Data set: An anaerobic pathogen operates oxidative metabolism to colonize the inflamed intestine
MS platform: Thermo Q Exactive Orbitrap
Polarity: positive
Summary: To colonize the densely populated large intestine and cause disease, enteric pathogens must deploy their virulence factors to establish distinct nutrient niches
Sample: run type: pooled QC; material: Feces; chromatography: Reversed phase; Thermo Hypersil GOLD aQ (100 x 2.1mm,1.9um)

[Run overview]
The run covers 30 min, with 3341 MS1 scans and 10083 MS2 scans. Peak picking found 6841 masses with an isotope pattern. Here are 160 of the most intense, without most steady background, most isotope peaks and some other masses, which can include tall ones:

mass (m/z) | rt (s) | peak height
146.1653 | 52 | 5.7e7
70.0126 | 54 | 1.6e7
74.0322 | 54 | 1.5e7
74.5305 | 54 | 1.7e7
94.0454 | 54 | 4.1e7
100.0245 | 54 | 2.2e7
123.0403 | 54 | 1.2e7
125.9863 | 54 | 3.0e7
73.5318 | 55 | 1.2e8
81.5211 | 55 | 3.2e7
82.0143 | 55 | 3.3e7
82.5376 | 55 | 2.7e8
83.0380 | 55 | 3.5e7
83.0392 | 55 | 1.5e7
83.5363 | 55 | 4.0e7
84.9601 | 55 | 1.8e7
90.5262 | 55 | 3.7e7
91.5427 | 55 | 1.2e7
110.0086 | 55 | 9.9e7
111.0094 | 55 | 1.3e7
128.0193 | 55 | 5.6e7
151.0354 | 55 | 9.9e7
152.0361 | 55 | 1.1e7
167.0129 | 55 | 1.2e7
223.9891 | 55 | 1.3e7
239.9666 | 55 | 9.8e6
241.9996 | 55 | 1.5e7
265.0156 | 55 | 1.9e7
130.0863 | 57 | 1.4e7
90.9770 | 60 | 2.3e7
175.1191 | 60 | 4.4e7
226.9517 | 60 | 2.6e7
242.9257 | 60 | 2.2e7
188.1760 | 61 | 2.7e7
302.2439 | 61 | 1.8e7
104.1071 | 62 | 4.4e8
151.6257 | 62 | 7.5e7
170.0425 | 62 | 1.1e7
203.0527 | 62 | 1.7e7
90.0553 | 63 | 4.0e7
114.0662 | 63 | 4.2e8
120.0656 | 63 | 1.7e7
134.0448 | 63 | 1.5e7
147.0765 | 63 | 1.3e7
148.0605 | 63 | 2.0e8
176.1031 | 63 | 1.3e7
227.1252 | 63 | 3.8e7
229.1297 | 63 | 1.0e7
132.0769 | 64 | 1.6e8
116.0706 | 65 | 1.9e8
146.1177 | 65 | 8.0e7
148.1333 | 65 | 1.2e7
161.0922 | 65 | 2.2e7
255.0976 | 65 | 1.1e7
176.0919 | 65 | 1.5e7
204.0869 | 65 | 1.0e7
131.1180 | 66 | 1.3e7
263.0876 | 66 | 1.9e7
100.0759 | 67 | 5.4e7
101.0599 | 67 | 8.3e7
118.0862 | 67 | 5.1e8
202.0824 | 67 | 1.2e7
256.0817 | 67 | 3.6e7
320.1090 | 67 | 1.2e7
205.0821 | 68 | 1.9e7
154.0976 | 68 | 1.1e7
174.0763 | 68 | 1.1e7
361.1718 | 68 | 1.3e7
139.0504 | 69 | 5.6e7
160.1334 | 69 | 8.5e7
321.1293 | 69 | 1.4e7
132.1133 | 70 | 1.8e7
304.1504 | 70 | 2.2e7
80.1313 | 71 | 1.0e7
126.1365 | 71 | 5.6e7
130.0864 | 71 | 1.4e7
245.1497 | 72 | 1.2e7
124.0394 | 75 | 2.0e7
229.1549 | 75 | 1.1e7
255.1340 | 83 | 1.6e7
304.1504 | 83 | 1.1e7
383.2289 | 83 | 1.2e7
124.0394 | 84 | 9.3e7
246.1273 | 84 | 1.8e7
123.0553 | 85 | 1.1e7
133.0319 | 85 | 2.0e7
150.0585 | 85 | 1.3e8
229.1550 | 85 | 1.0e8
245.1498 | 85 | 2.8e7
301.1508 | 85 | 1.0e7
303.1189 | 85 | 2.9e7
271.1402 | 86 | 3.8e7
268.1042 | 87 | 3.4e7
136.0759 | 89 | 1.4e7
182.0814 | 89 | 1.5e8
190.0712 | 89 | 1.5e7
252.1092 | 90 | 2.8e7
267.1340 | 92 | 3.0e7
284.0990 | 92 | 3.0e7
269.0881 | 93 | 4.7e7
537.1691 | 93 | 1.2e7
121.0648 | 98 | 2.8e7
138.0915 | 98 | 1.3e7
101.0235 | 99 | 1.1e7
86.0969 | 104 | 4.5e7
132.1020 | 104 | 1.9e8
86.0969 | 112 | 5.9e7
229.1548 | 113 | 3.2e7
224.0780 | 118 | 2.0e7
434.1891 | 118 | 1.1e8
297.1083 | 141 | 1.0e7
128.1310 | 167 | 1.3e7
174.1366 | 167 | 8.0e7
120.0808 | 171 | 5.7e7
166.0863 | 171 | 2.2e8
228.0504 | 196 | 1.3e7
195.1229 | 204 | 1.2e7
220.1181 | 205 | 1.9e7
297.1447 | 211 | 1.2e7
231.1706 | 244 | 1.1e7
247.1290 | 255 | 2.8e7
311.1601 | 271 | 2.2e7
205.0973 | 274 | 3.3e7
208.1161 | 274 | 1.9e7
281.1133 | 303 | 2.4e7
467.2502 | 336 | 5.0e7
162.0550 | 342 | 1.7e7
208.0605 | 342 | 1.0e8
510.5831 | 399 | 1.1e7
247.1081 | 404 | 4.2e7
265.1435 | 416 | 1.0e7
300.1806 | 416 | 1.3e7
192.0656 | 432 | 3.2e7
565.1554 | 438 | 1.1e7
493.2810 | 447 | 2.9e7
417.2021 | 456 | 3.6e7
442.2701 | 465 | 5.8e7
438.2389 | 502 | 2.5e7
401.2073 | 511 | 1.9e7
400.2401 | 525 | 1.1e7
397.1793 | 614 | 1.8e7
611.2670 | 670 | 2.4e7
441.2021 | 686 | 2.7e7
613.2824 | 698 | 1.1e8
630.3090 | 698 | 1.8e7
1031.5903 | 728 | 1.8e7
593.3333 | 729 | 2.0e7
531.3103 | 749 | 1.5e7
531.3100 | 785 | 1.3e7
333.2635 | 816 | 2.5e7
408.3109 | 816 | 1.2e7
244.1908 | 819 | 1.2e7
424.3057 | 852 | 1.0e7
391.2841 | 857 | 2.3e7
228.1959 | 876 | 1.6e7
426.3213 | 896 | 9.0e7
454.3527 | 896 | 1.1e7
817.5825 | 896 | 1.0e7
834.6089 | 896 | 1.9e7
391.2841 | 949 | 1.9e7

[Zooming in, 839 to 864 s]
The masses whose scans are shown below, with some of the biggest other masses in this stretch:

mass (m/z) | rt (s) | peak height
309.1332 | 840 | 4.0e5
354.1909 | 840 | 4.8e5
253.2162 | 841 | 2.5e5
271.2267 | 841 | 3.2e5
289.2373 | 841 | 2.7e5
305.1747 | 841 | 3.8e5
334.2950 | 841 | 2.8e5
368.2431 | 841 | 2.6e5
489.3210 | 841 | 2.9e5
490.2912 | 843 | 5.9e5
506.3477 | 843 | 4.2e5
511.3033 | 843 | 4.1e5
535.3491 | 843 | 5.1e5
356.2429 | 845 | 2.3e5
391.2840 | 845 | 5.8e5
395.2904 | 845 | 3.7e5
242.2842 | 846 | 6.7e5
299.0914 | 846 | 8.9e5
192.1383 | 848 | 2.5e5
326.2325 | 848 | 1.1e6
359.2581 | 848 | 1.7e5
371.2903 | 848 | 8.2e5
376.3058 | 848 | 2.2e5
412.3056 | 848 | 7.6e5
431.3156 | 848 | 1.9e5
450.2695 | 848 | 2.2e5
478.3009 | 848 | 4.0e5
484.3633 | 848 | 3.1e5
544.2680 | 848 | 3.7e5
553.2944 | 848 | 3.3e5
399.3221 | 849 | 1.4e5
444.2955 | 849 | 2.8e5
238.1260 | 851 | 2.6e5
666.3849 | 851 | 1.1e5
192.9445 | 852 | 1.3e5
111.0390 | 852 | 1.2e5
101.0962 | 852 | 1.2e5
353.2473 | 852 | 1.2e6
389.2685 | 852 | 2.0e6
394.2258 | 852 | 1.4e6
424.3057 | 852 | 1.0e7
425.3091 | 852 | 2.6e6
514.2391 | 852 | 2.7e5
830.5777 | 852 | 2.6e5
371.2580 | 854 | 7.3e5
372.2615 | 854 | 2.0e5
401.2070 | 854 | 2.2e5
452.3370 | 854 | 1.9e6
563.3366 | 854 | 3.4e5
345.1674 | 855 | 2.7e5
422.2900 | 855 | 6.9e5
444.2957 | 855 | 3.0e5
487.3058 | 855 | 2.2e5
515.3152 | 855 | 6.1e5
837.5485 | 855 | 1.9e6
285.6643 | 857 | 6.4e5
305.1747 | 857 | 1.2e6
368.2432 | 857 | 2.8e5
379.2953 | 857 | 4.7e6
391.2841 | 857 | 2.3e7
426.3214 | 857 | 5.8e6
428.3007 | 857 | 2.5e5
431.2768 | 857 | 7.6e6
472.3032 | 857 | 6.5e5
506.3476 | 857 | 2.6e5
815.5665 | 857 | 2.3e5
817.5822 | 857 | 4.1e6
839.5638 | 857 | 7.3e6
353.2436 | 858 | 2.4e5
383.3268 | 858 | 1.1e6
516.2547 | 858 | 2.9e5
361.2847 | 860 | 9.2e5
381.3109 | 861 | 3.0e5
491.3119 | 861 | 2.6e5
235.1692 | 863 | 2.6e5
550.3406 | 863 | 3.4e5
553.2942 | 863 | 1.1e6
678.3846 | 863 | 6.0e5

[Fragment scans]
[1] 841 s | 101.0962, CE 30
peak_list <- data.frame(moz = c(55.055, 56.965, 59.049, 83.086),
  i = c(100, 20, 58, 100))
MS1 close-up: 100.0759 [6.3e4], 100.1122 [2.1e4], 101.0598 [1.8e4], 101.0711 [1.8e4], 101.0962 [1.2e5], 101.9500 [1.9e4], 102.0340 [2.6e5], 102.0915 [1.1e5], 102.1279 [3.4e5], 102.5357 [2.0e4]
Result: Assigned product ions: 83.086 C6H11+, 59.049 C3H7O+, 55.055 C4H7+. C6H13O+; most likely C6H12O as [M+H]+. No structure assigned. Estimated probability 0.73.

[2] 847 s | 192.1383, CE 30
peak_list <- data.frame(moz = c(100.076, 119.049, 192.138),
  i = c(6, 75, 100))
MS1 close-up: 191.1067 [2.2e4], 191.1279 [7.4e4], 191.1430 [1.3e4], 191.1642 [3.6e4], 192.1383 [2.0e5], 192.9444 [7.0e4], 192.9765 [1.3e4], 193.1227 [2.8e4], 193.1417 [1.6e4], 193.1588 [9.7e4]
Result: Assigned ions: 119.049 C8H7O+, 100.076 C5H10NO+. Composition C12H18NO+; not identified further. Estimated probability 1.00.

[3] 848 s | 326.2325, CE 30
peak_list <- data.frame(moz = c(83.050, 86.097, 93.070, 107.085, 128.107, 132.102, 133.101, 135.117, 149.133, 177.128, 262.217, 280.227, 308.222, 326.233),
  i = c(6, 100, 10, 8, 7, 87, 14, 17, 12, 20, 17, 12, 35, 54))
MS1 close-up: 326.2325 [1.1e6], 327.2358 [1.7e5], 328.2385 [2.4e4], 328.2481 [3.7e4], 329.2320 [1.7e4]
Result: Fragment formulas: 308.222 C18H30NO3+, 177.128 C12H17O+, 132.102 C6H14NO2+, 86.097 C5H12N+. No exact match. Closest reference: JA-L-Ile, CCC=CCC1C(=O)CCC1CC(=O)NC(C(=O)O)C(C)CC ([M+H]+ 324.2169), shifted by +2.0157 (+H2). 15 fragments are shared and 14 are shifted. Formula C18H31NO4, [M+H]+. Treat the relationship as a lead only.

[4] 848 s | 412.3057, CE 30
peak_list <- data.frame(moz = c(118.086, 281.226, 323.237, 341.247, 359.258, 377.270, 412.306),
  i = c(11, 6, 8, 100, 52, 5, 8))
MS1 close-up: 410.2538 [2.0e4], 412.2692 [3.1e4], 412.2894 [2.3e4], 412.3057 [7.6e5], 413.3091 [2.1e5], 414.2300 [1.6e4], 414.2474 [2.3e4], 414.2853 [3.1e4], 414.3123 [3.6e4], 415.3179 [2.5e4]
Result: Fragments: 359.258 C23H35O3+, 341.247 C23H33O2+, 323.237 C23H31O+. Composition C23H42NO5+; not identified further. Estimated probability 1.00.

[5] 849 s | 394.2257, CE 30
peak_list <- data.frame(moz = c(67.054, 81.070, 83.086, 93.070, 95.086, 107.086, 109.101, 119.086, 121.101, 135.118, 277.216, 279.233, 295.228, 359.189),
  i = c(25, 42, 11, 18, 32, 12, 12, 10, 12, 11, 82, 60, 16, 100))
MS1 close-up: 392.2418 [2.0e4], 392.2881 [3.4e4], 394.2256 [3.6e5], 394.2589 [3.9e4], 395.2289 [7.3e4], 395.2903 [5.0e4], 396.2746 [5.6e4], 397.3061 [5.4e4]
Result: Assigned product ions: 359.189 C18H31O5S+, 95.086 C7H11+, 81.070 C6H9+, 67.054 C5H7+. C18H36NO6S+; most likely C18H32O6S as [M+NH4]+. No structure assigned. Estimated probability 0.88.

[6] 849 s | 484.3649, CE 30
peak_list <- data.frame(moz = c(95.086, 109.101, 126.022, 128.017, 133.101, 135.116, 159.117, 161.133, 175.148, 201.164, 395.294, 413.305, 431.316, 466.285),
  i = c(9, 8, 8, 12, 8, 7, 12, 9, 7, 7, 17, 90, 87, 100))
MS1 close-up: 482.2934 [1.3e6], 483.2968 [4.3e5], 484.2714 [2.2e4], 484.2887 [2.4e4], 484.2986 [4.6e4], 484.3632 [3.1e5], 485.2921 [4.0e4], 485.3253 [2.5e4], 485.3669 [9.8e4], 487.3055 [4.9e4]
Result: Composition C27H50NO6+; not identified further. A better scan would help confirm this. Estimated probability 0.92.

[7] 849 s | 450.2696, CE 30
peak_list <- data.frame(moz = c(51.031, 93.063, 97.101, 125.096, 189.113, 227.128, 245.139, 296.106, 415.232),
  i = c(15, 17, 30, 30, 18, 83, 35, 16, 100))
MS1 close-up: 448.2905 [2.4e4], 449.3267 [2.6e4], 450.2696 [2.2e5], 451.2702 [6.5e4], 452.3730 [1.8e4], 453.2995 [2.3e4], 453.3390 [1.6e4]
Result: Assigned product ions: 415.232 C21H35O8+, 245.139 C12H21O5+, 227.128 C12H19O4+. Ion formula probably C21H40NO9+.

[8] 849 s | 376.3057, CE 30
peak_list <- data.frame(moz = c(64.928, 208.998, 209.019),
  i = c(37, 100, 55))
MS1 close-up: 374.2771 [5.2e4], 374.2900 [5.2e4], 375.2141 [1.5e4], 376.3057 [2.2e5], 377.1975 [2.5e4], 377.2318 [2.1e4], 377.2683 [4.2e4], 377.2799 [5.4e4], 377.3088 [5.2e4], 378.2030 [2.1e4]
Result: Ion formula probably C20H42NO5+. A better scan would help confirm this. Some main peaks are unassigned, so the spectrum may be mixed.

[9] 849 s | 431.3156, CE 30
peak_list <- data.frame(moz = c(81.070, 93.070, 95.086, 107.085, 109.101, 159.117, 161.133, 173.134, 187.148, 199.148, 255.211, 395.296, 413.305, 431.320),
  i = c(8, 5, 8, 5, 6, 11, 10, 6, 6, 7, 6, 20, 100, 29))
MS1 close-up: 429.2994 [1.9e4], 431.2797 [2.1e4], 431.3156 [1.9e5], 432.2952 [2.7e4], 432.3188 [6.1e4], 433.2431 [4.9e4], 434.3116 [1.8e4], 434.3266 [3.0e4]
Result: Elutes with scan 6, which has this ion among its fragments, so it may be a piece broken off in the ion source. Going by this scan only: Fragment formulas: 413.305 C27H41O3+, 159.117 C12H15+. Composition C27H43O4+; not identified further. Estimated probability 1.00.

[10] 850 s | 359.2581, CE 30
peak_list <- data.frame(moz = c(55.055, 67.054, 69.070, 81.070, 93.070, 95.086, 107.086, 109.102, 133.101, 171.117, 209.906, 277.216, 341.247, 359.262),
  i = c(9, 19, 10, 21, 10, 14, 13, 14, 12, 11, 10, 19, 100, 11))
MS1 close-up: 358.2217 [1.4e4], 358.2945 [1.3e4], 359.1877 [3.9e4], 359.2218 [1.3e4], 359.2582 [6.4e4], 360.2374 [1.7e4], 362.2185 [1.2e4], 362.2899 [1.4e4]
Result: Appears at about the same time as scan 4, whose fragments include this mass, so it may be a piece formed before the scan. Going by this scan only: Fragments: 341.247 C23H33O2+, 81.070 C6H9+. Composition C23H35O3+; not identified further. May be an in-source fragment. Estimated probability 0.95.

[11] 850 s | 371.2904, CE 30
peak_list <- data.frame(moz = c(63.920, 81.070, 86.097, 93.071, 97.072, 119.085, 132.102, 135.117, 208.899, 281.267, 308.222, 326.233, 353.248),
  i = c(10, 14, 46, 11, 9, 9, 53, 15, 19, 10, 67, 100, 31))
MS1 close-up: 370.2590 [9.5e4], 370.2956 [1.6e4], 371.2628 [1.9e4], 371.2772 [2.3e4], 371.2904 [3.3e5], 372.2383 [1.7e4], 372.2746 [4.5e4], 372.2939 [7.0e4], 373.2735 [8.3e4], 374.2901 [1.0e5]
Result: Fragment formulas: 326.233 C18H32NO4+, 308.222 C18H30NO3+, 135.117 C10H15+, 132.102 C6H14NO2+, 86.097 C5H12N+, 81.070 C6H9+. Best formula C20H38N2O4 as [M+H]+; not identified further.

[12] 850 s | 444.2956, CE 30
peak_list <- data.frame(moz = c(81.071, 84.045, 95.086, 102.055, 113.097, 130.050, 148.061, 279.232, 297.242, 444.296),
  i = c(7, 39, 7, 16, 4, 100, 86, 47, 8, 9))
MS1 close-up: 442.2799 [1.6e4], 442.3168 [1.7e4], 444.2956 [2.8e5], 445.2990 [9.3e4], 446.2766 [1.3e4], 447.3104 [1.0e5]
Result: Assigned product ions: 279.232 C18H31O2+, 148.061 C5H10NO4+, 130.050 C5H8NO3+, 84.045 C4H6NO+. Tentatively 2-(17-carboxyheptadecanoylamino)pentanedioic acid, O=C(O)CCCCCCCCCCCCCCCCC(=O)NC(CCC(=O)O)C(=O)O or a related isomer (C23H41NO7, [M+H]+). Estimated probability 0.52.
Structure candidates for C23H41NO7 [M+H]+, most likely first: 0.17 2-(17-carboxyheptadecanoylamino)pentanedioic acid, O=C(O)CCCCCCCCCCCCCCCCC(=O)NC(CCC(=O)O)C(=O)O; 0.05 O=C(O)CCC(NC(=O)CCCCCCCC1OC1CCCCCCCCO)C(=O)O (in silico); 0.04 CCCCCCC(O)CC1OC1CCCCCCCC(=O)NC(CCC(=O)O)C(=O)O (in silico); 0.74 not listed

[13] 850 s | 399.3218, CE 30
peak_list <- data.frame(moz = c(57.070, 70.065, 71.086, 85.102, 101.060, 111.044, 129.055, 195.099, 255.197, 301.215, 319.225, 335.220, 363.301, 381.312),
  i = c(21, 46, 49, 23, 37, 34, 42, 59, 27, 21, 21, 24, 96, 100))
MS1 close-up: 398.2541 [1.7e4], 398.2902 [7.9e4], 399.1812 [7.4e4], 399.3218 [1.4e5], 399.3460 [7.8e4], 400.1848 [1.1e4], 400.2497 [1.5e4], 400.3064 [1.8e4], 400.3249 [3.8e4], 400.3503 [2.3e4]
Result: Peaks explained: 381.312 C22H41N2O3+, 363.301 C22H39N2O2+, 71.086 C5H11+. C22H43N2O4+; most likely C22H42N2O4 as [M+H]+. No structure assigned. Estimated probability 0.74. The spectrum may be mixed.

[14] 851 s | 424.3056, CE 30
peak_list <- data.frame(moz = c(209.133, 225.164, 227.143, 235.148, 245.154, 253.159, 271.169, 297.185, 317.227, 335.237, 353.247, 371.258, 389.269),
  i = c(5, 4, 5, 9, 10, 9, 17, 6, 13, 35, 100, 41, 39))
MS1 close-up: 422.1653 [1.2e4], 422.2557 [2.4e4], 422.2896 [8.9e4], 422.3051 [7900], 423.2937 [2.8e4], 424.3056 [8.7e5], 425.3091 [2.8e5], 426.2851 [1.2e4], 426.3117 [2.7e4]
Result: Assigned product ions: 371.258 C24H35O3+, 353.247 C24H33O2+. Tentatively 7-Ketodeoxycholic acid, CC(CCC(=O)O)C1CCC2C3C(=O)CC4CC(O)CCC4(C)C3CC(O)C12C (C24H38O5, [M+NH4]+). Estimated probability 0.66.
Structure candidates for C24H38O5 [M+NH4]+, most likely first: 0.66 7-Ketodeoxycholic acid, CC(CCC(=O)O)C1CCC2C3C(=O)CC4CC(O)CCC4(C)C3CC(O)C12C; 0.34 not listed

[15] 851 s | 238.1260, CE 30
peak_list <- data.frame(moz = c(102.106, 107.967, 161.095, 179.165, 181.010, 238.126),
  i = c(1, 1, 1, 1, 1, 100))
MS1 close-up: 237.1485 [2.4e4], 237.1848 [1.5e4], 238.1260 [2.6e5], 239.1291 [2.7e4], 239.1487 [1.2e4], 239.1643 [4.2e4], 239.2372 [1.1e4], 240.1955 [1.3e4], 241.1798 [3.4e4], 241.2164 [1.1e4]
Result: Ion formula probably C13H20NOS+. A better scan would help confirm this.

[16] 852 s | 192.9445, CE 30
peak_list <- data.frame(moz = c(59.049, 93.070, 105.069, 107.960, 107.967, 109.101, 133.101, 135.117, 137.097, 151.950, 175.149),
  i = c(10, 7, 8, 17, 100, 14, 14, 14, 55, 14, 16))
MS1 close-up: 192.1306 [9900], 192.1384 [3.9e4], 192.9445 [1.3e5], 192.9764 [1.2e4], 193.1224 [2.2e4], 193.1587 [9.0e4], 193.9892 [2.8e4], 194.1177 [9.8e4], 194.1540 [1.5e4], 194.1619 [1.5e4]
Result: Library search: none. No formula scored well.

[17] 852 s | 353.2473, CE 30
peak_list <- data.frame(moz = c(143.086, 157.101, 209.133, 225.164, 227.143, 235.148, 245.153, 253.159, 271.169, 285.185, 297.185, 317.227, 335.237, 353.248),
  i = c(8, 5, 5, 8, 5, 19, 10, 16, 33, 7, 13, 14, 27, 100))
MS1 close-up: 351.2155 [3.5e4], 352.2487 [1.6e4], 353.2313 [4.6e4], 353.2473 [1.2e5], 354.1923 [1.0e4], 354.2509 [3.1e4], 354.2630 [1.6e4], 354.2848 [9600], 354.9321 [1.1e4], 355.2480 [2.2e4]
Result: Comes out with scan 14, whose fragments include this mass, so it may be a piece broken off in the ion source. From this scan alone: Composition C24H33O2+; not identified further. Estimated probability 0.99. Likely class: Steroids and steroid derivatives.

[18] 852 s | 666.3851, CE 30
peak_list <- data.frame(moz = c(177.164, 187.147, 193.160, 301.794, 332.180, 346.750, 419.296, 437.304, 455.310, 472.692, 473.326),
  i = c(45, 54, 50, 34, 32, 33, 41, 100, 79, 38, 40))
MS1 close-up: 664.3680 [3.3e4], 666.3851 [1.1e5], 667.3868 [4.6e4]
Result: Assigned ions: 437.304 C29H41O3+, 193.160 C13H21O+, 187.147 C14H19+, 177.164 C13H21+. Composition C35H56NO11+; not identified further. Estimated probability 0.99.

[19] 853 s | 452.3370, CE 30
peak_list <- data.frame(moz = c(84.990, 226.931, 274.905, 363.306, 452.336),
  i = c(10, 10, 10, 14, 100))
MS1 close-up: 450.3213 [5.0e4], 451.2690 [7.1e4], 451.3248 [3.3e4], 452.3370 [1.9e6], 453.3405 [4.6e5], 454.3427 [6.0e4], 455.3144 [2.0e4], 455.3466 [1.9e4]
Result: Composition C26H46NO5+; not identified further. A better scan would help confirm this.

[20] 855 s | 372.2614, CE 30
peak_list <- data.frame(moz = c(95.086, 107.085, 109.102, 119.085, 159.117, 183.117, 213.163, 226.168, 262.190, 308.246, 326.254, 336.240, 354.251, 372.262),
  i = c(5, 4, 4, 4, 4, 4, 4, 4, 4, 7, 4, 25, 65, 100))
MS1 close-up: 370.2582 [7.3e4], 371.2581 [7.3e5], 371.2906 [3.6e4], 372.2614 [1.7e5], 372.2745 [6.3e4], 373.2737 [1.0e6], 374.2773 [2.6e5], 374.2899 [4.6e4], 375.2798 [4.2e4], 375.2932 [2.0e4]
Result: Composition C24H35O3+; not identified further. What was isolated is the M+1 isotope of that ion.

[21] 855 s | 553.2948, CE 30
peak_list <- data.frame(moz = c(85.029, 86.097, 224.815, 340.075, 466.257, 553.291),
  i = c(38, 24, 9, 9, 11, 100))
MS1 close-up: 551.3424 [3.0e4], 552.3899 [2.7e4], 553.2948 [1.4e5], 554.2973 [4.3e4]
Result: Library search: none. No formula scored well. Fragments with one fitting formula: 86.097 C5H12N+, 85.029 C4H5O2+. Often a marker: 86.097 (leucine or isoleucine immonium); isomers are possible.

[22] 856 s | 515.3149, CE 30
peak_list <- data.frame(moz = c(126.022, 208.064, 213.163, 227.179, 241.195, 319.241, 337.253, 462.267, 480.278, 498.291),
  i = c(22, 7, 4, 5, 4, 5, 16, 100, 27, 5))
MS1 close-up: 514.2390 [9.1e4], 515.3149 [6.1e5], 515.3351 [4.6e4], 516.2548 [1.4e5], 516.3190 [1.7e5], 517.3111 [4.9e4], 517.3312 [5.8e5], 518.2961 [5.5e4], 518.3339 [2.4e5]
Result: Ion formula probably C26H47N2O6S+. Estimated probability 0.79.

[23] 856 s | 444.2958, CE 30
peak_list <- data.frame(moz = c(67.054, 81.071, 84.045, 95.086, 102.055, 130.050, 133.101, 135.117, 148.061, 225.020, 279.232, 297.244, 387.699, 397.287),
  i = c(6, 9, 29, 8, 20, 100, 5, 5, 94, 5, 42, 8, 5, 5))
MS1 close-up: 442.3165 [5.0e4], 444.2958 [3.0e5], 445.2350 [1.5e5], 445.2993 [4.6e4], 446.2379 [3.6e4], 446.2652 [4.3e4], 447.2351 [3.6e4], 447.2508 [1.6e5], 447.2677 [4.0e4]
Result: Fragments: 279.232 C18H31O2+, 148.061 C5H10NO4+, 130.050 C5H8NO3+. Tentatively 2-(17-carboxyheptadecanoylamino)pentanedioic acid, O=C(O)CCCCCCCCCCCCCCCCC(=O)NC(CCC(=O)O)C(=O)O or a related isomer (C23H41NO7, [M+H]+). Estimated probability 0.52.
Structure candidates for C23H41NO7 [M+H]+, most likely first: 0.17 2-(17-carboxyheptadecanoylamino)pentanedioic acid, O=C(O)CCCCCCCCCCCCCCCCC(=O)NC(CCC(=O)O)C(=O)O; 0.05 O=C(O)CCC(NC(=O)CCCCCCCC1OC1CCCCCCCCO)C(=O)O (in silico); 0.04 CCCCCCC(O)CC1OC1CCCCCCCC(=O)NC(CCC(=O)O)C(=O)O (in silico); 0.74 not listed

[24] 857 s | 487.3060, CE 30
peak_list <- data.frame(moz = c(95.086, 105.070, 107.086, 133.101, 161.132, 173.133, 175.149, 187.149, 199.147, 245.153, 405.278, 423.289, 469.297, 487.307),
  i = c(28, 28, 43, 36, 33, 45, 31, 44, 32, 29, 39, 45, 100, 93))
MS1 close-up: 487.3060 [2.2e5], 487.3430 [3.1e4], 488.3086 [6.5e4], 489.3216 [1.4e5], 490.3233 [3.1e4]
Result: Fragment formulas: 469.297 C29H41O5+, 423.289 C28H39O3+. Composition C29H43O6+; not identified further. Estimated probability 0.96.

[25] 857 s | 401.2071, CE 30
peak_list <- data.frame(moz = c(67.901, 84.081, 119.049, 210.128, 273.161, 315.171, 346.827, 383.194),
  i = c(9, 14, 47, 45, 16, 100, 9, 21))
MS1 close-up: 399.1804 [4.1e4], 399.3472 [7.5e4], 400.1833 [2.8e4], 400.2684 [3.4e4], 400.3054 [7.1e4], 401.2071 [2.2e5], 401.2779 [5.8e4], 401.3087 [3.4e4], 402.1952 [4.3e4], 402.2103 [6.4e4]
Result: Fragments: 315.171 C18H23N2O3+, 210.128 C15H16N+, 119.049 C8H7O+. Ion formula probably C22H29N2O5+. Estimated probability 0.78.

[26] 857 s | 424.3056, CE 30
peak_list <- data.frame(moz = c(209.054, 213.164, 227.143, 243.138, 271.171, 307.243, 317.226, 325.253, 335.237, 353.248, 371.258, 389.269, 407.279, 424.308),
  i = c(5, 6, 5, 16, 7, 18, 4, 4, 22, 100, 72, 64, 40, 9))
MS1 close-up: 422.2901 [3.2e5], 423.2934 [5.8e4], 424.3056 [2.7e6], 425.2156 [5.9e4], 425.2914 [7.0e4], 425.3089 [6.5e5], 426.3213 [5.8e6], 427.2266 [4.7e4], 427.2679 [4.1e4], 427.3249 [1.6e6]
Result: Likely CC(CCC(=O)O)C1CCC2C3C(=O)C(O)C4CC(O)CCC4(C)C3CCC12C or a close isomer (C24H38O5, [M+NH4]+). Estimated probability 0.71.
Structure candidates for C24H38O5 [M+NH4]+, most likely first: 0.14 CC(CCC(=O)O)C1CCC2C3C(=O)C(O)C4CC(O)CCC4(C)C3CCC12C; 0.86 not listed

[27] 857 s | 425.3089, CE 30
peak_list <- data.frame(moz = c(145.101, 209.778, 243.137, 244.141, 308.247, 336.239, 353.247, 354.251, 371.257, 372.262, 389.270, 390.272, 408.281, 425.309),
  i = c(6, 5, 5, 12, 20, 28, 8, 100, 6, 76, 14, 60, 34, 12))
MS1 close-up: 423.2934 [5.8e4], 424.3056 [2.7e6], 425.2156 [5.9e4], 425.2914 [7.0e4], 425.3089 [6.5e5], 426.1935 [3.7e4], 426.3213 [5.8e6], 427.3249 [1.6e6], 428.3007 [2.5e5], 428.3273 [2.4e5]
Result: Composition C24H42NO5+; not identified further. What was isolated is the M+1 isotope of that ion.

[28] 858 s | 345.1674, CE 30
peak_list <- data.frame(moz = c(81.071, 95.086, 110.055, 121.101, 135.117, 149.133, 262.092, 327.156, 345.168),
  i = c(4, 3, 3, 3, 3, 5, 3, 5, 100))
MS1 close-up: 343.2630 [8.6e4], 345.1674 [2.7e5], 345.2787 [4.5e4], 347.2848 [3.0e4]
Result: Assigned product ions: 149.133 C11H17+, 135.117 C10H15+, 95.086 C7H11+, 81.071 C6H9+. Composition C18H26NaO5+; not identified further. Estimated probability 0.96.

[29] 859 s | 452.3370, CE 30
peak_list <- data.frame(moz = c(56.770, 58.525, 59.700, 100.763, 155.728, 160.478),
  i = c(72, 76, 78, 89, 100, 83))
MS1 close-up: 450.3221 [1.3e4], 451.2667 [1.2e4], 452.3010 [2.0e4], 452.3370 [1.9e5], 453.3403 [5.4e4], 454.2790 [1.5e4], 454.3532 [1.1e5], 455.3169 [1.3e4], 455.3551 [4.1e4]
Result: Composition C26H46NO5+; not identified further. A better scan would help confirm this. Some main peaks are unassigned, so the spectrum may be mixed.

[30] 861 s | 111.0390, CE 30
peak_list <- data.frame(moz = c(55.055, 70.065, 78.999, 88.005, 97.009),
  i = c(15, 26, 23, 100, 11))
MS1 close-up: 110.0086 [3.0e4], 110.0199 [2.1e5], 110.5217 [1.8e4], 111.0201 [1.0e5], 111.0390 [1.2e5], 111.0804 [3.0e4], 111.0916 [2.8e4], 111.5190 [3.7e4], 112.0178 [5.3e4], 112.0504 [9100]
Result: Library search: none. No formula scored well. The spectrum may be mixed.

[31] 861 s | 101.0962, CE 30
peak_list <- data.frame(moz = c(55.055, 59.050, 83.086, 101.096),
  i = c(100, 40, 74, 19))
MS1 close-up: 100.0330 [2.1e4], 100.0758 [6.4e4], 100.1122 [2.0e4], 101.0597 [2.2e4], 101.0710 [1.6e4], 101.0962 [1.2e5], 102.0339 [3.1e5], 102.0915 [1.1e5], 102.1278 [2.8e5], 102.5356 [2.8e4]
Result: C6H13O+; most likely C6H12O as [M+H]+. No structure assigned. Estimated probability 0.73.

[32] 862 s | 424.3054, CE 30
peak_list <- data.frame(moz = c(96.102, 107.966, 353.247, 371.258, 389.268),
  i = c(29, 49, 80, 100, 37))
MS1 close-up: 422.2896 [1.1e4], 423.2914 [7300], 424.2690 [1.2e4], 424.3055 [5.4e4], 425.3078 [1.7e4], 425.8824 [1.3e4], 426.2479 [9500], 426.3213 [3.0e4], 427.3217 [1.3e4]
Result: Assigned product ions: 389.268 C24H37O4+, 371.258 C24H35O3+, 353.247 C24H33O2+. C24H42NO5+; most likely C24H38O5 as [M+NH4]+. No structure assigned. Estimated probability 0.78.

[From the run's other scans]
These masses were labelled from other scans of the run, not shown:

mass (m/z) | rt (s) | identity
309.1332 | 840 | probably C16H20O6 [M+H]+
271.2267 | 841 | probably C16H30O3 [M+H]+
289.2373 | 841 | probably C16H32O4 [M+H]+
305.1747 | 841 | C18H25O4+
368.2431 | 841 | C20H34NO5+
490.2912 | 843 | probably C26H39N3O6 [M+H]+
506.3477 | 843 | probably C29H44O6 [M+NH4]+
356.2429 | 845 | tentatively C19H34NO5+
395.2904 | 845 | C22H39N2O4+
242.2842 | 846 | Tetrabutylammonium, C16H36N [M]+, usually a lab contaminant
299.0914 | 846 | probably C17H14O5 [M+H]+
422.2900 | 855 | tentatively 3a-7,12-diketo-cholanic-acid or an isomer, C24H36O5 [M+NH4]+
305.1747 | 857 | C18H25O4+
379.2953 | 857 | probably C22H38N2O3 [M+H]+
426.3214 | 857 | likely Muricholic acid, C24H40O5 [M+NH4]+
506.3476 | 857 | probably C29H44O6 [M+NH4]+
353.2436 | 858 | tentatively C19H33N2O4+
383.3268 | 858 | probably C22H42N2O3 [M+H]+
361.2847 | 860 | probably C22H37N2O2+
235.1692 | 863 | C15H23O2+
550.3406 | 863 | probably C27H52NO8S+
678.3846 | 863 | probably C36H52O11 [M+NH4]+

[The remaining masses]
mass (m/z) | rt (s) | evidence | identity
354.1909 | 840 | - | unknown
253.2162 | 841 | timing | probably [M+H-2H2O]+ of the molecule that gives 289.2373 (C16H32O4)
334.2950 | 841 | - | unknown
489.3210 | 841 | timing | probably [M+H]+ of the molecule that gives 506.3477 (C29H44O6)
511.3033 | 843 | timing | probably [M+Na]+ of the molecule that gives 506.3477 (C29H44O6)
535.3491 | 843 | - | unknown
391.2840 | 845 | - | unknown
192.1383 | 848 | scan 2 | C12H18NO+
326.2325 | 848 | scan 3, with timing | C18H32NO4+, probably an in-source fragment of the molecule that gives 371.2903 (C20H38N2O4)
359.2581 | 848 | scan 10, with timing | C23H35O3+, probably an in-source fragment of the molecule that gives 412.3056 (C23H42NO5+)
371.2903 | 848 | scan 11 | probably C20H38N2O4 [M+H]+
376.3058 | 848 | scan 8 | tentatively C20H42NO5+ (the spectrum may be mixed)
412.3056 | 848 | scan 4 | C23H42NO5+
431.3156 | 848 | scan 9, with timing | C27H43O4+, probably an in-source fragment of the molecule that gives 484.3633 (C27H50NO6+)
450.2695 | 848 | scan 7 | tentatively C21H40NO9+
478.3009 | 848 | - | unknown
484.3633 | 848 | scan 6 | probably C27H50NO6+
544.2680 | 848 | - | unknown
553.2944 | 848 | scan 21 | unknown
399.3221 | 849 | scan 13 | probably C22H42N2O4 [M+H]+ (the spectrum may be mixed)
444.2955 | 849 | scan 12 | tentatively 2-(17-carboxyheptadecanoylamino)pentanedioic acid or an isomer, C23H41NO7 [M+H]+
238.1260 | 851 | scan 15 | tentatively C13H20NOS+
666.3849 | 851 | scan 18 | C35H56NO11+
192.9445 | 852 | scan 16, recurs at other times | unknown (perhaps background, or a peak's tail)
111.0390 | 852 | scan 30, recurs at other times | unknown (perhaps background, or a peak's tail)
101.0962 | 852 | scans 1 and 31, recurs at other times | probably C6H12O [M+H]+ (perhaps background, or a peak's tail)
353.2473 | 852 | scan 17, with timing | C24H33O2+, probably an in-source fragment of the molecule that gives 424.3057 (C24H38O5)
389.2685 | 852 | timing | probably [M+H-H2O]+ of the molecule that gives 424.3057 (C24H38O5)
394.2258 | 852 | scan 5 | probably C18H32O6S [M+NH4]+
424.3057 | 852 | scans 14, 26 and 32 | likely CC(CCC(=O)O)C1CCC2C3C(=O)C(O)C4CC(O)CCC4(C)C3CCC12C or an isomer, C24H38O5 [M+NH4]+
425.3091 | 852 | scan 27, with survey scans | probably an isotope peak of 424.3057
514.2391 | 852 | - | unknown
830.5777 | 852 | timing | probably [2M+NH4]+ of the molecule that gives 424.3057 (C24H38O5)
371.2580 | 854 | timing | probably [M+H-2H2O]+ of the molecule that gives 424.3057 (C24H38O5)
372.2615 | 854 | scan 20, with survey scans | probably an isotope peak of 371.2580
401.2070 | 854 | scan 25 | tentatively C22H29N2O5+
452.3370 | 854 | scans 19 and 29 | probably C26H46NO5+
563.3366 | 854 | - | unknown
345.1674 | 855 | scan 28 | C18H26NaO5+
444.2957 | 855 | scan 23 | tentatively 2-(17-carboxyheptadecanoylamino)pentanedioic acid or an isomer, C23H41NO7 [M+H]+
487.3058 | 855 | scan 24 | C29H43O6+
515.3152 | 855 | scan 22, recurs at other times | tentatively C26H47N2O6S+ (perhaps background, or a peak's tail)
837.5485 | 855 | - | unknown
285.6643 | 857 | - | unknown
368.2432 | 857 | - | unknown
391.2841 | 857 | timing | probably [M+H-H2O]+ of the molecule that gives 426.3214 (likely Muricholic acid)
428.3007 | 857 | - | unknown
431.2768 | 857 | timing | probably [M+Na]+ of the molecule that gives 426.3214 (likely Muricholic acid)
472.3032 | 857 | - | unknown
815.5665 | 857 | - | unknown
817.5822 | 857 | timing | probably [2M+H]+ of the molecule that gives 426.3214 (likely Muricholic acid)
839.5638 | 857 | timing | probably [2M+Na]+ of the molecule that gives 426.3214 (likely Muricholic acid)
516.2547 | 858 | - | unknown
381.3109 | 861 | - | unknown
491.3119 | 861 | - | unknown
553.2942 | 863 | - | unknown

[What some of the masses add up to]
- At 841 s, 2 masses probably come from one molecule, C16H32O4: 289.2373 [M+H]+ and 253.2162 [M+H-2H2O]+.
- At 843 s, 3 masses probably come from one molecule, C29H44O6: 506.3477 [M+NH4]+, 489.3210 [M+H]+ and 511.3033 [M+Na]+.
- At 848 s, 2 masses probably come from one molecule, C20H38N2O4: 371.2903 [M+H]+ and 326.2325 fragment.
- At 852 s, 5 masses probably come from one molecule, likely CC(CCC(=O)O)C1CCC2C3C(=O)C(O)C4CC(O)CCC4(C)C3CCC12C or an isomer (C24H38O5): 424.3057 [M+NH4]+, 389.2685 [M+H-H2O]+, 371.2580 [M+H-2H2O]+, 830.5777 [2M+NH4]+ and 353.2473 fragment.
- At 857 s, 5 masses probably come from one molecule, likely Muricholic acid (C24H40O5): 426.3214 [M+NH4]+, 431.2768 [M+Na]+, 391.2841 [M+H-H2O]+, 817.5822 [2M+H]+ and 839.5638 [2M+Na]+.